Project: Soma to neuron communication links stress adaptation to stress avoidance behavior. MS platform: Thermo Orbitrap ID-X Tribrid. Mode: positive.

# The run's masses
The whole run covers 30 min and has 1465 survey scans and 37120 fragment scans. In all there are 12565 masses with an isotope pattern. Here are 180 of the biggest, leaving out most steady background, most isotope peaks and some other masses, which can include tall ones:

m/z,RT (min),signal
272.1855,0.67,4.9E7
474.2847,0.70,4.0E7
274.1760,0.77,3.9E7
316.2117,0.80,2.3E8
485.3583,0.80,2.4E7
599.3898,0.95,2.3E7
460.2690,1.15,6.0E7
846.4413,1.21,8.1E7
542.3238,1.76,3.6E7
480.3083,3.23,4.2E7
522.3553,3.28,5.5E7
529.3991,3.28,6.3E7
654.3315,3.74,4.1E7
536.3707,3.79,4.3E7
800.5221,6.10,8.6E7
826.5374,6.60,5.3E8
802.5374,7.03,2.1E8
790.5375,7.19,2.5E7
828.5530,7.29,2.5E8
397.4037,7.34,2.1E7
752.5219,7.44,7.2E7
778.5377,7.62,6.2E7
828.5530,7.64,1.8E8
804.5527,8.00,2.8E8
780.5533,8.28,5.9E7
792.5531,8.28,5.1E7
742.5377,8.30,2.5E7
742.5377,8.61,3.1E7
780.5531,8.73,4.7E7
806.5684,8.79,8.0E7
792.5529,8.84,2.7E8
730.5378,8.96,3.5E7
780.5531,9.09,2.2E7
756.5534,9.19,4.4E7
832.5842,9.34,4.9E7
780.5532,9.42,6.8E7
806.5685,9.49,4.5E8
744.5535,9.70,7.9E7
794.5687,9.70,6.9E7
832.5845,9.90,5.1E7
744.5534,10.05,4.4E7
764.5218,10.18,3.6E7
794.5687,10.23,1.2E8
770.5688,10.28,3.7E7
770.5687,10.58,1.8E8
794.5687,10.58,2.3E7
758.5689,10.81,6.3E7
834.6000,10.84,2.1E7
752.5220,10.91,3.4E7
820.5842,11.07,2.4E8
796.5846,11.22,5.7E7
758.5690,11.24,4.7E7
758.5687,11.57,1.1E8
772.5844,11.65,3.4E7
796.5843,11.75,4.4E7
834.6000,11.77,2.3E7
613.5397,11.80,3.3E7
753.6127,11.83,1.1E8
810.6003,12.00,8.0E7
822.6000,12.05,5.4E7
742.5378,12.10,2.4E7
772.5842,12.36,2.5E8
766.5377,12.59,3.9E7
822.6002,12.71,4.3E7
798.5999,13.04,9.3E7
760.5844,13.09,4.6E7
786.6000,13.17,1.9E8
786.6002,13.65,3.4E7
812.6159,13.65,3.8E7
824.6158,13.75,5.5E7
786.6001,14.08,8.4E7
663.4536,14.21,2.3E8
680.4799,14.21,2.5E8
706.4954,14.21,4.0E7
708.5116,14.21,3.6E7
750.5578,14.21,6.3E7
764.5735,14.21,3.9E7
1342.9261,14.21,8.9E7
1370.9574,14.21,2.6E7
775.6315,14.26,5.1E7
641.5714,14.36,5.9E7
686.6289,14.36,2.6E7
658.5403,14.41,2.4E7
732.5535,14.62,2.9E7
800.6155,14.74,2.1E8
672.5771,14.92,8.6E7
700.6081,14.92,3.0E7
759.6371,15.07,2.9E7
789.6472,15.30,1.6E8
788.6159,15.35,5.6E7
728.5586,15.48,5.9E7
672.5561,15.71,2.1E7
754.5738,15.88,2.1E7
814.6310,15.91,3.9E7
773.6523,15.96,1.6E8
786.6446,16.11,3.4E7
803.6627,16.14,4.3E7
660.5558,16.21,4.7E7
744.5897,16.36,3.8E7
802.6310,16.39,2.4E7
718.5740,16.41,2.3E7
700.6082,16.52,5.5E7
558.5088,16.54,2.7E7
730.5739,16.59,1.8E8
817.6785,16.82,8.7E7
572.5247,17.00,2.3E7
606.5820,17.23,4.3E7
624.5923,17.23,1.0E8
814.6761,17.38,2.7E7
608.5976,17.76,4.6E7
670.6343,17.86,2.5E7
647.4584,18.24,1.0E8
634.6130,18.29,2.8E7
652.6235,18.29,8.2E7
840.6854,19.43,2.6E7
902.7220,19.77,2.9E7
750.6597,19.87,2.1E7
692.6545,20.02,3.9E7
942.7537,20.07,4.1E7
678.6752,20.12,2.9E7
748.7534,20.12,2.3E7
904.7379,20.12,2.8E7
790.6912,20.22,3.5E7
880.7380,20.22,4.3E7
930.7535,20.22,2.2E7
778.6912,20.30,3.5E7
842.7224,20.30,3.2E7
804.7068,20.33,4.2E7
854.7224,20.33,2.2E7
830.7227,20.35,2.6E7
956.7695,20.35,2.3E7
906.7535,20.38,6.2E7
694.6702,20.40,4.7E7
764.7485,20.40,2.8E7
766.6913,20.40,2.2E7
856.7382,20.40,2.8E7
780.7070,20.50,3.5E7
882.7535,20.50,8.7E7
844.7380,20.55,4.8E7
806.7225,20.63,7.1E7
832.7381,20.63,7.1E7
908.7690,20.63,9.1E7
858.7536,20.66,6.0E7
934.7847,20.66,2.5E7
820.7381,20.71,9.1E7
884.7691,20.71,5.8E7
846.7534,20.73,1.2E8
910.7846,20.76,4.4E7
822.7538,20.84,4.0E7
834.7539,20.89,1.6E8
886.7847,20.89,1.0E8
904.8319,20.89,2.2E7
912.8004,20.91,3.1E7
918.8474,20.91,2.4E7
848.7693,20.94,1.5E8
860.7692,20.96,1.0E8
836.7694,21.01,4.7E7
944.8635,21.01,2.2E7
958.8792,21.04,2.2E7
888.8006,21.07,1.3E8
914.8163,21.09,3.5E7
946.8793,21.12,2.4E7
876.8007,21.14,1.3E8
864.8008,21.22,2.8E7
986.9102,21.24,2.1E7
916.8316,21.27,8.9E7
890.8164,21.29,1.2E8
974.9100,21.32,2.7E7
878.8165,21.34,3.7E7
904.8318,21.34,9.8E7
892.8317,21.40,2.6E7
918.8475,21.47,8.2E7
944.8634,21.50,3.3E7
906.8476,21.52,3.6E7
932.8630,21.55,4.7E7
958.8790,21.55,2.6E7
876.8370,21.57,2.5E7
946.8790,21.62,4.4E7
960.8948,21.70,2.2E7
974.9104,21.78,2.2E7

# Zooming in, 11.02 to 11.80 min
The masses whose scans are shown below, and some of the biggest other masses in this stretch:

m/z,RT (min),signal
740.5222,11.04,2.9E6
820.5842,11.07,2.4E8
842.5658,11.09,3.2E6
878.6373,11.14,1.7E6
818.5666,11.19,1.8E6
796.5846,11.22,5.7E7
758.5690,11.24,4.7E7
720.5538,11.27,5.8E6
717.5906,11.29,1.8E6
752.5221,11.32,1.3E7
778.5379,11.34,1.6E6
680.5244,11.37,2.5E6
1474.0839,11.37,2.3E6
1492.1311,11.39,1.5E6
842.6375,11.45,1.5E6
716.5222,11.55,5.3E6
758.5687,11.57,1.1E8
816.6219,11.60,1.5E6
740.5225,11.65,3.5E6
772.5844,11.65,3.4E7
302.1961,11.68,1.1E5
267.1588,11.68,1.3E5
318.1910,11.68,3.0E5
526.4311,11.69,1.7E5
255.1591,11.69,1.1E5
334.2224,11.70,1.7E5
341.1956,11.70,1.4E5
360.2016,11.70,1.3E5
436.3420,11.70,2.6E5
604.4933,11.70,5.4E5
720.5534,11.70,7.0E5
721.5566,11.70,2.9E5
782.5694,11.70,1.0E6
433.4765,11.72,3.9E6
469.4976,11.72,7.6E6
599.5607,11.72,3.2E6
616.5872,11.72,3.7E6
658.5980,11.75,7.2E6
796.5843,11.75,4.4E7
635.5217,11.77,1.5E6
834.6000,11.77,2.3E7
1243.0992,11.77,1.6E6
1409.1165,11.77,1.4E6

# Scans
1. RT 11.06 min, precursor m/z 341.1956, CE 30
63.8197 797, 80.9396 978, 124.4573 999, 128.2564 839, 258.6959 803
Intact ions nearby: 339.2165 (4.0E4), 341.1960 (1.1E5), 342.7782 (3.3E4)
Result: Best ion formula, uncertain: C18H29O6+. A better scan would help confirm this. Some main peaks are unassigned, so the spectrum may be mixed.

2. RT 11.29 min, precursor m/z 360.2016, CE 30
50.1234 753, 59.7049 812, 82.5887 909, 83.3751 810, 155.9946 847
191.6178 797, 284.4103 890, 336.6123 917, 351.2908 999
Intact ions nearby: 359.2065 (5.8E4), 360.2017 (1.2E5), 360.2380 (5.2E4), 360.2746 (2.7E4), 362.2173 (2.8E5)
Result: Best ion formula, uncertain: C17H30NO7+. This ion alone may not settle the call. Some main peaks are unassigned, so the spectrum may be mixed.

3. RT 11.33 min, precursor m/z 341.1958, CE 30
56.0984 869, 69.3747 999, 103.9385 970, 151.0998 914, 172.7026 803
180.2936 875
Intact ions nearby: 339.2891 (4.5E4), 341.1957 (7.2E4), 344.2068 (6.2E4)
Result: Best ion formula, uncertain: C18H29O6+. A better scan would help confirm this. Some main peaks are unassigned, so the spectrum may be mixed.

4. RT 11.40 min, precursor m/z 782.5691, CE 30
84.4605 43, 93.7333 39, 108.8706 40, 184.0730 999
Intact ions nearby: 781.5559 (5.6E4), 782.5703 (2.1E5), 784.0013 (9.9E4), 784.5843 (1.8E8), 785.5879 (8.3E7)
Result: C44H81NO8P+; most likely C44H80NO8P as [M+H]+. No structure assigned. Class: Glycerophospholipids. A better scan would help confirm this.
Annotated peaks:
184.0730 = C5H15NO4P+

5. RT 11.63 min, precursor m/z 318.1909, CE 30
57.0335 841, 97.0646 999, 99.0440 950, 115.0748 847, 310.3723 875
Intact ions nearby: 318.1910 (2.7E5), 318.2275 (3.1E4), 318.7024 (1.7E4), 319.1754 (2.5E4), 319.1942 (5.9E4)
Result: Best ion formula, uncertain: C15H28NO6+.
Annotated peaks:
57.0335 = C3H5O+
97.0646 = C6H9O+
99.0440 = C5H7O2+
115.0748 = C6H11O2+

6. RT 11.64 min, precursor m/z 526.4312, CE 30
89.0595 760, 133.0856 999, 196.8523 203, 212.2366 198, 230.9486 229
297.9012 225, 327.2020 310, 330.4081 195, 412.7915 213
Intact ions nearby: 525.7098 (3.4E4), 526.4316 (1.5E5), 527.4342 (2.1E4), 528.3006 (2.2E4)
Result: C27H60NO8+; most likely C27H56O8 as [M+NH4]+. No structure assigned. Class: Organooxygen compounds.
Annotated peaks:
212.2366 = C14H30N+

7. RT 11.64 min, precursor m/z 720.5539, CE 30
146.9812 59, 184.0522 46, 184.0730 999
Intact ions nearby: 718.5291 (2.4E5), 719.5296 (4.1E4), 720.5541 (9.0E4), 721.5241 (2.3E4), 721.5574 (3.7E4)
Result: Lipid PC 31:0 (C39H78NO8P, [M+H]+); chains and positions are not fixed.
Annotated peaks:
184.0730 = C5H15NO4P+

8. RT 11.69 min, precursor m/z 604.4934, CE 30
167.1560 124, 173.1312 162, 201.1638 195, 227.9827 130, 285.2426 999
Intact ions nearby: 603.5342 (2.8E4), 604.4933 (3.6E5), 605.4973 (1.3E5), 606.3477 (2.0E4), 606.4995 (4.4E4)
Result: Best ion formula, uncertain: C37H66NO5+.
Annotated peaks:
173.1312 = C13H17+
201.1638 = C15H21+
285.2426 = C17H33O3+

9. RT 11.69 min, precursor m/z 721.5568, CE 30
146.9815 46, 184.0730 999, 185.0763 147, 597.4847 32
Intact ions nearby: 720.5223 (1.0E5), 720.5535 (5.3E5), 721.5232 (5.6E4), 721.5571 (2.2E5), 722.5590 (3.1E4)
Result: Lipid PC 31:0 (C39H78NO8P, [M+H]+); chains and positions are not fixed. The selected precursor is its M+1 isotope peak.

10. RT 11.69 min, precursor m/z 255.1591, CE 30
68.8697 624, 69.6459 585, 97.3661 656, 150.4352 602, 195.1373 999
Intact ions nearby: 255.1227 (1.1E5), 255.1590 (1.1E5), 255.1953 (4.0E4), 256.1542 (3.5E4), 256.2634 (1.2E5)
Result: Best ion formula, uncertain: C14H23O4+. A better scan would help confirm this. Some main peaks are unassigned, so the spectrum may be mixed. The spectrum may be mixed.

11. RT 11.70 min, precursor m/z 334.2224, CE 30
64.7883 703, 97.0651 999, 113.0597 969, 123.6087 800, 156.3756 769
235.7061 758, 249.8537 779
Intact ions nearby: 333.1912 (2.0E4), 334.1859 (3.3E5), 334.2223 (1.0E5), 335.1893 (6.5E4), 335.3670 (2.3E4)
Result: The ion is C16H32NO6+. Some main peaks are unassigned, so the spectrum may be mixed. The spectrum may be mixed.

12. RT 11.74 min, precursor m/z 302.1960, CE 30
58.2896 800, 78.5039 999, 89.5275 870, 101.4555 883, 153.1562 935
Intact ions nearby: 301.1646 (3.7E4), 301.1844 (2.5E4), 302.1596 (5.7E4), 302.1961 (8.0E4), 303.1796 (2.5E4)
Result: Best ion formula, uncertain: C15H28NO5+. A better scan would help confirm this. Some main peaks are unassigned, so the spectrum may be mixed.

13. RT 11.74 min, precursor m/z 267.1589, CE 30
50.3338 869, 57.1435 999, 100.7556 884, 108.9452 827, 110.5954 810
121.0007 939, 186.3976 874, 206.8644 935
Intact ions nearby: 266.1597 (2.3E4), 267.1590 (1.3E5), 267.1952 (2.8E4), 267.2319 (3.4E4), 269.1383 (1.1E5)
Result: The ion is C15H23O4+. A better scan would help confirm this. Some main peaks are unassigned, so the spectrum may be mixed.

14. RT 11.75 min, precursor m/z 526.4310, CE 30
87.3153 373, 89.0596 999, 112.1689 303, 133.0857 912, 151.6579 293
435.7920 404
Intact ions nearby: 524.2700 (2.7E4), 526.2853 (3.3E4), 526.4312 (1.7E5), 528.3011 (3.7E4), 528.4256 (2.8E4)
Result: C27H60NO8+; most likely C27H56O8 as [M+NH4]+. No structure assigned.
Candidates for C27H56O8 [M+NH4]+, with the chance of each:
CCCCCCCCCCCCCOCCOCCOCCOCCOCCOCCOCCO (0.10)
none of these (0.90)

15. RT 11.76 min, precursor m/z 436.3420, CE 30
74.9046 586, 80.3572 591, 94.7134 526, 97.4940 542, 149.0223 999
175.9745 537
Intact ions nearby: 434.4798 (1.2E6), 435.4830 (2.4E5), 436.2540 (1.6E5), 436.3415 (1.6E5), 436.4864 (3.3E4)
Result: Best ion formula, uncertain: C26H46NO4+. Some main peaks are unassigned, so the spectrum may be mixed. The spectrum may be mixed.

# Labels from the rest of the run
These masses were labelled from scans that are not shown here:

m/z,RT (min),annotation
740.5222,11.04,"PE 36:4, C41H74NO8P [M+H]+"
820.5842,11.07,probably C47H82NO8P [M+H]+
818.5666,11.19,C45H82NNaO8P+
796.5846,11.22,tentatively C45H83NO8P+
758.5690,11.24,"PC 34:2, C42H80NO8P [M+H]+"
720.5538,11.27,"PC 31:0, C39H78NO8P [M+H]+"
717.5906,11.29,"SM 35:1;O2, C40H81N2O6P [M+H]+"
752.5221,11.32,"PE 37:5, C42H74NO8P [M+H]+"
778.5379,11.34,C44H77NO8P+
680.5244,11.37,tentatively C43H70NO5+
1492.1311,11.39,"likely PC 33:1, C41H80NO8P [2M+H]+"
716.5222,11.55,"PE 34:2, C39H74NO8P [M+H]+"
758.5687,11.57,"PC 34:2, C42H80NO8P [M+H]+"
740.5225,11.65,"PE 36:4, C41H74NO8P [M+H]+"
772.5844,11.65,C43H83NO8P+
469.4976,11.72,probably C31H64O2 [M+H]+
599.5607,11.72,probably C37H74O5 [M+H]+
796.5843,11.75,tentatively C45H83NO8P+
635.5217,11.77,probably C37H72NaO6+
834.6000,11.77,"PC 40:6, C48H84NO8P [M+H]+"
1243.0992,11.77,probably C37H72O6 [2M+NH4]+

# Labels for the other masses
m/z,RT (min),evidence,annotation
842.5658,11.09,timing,probably [M+Na]+ of the molecule that gives 820.5842 (C47H82NO8P)
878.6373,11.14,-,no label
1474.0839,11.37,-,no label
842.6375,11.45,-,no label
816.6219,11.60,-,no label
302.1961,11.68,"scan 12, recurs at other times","tentatively C15H28NO5+ (the spectrum may be mixed) (perhaps background, or a peak's tail)"
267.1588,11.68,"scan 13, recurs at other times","probably C15H23O4+ (the spectrum may be mixed) (perhaps background, or a peak's tail)"
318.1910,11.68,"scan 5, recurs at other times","tentatively C15H28NO6+ (perhaps background, or a peak's tail)"
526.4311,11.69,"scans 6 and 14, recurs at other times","probably C27H56O8 [M+NH4]+ (perhaps background, or a peak's tail)"
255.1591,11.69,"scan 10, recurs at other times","tentatively C14H23O4+ (the spectrum may be mixed) (perhaps background, or a peak's tail)"
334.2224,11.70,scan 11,probably C16H32NO6+ (the spectrum may be mixed)
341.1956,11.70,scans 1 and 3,tentatively C18H29O6+ (the spectrum may be mixed)
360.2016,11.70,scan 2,tentatively C17H30NO7+ (the spectrum may be mixed)
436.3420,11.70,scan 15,tentatively C26H46NO4+ (the spectrum may be mixed)
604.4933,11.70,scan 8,tentatively C37H66NO5+
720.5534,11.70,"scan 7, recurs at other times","PC 31:0, C39H78NO8P [M+H]+ (perhaps background, or a peak's tail)"
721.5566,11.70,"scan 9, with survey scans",probably an isotope peak of 720.5534
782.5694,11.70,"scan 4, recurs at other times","probably C44H80NO8P [M+H]+ (perhaps background, or a peak's tail)"
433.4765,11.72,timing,probably [M+H-2H2O]+ of the molecule that gives 469.4976 (C31H64O2)
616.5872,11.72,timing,probably [M+NH4]+ of the molecule that gives 599.5607 (C37H74O5)
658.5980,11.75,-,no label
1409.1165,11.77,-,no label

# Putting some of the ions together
- At 11.07 min, 2 masses probably come from one molecule, C47H82NO8P: 820.5842 [M+H]+ and 842.5658 [M+Na]+.
- At 11.72 min, 2 masses probably come from one molecule, C31H64O2: 469.4976 [M+H]+ and 433.4765 [M+H-2H2O]+.
- At 11.72 min, 2 masses probably come from one molecule, C37H74O5: 599.5607 [M+H]+ and 616.5872 [M+NH4]+.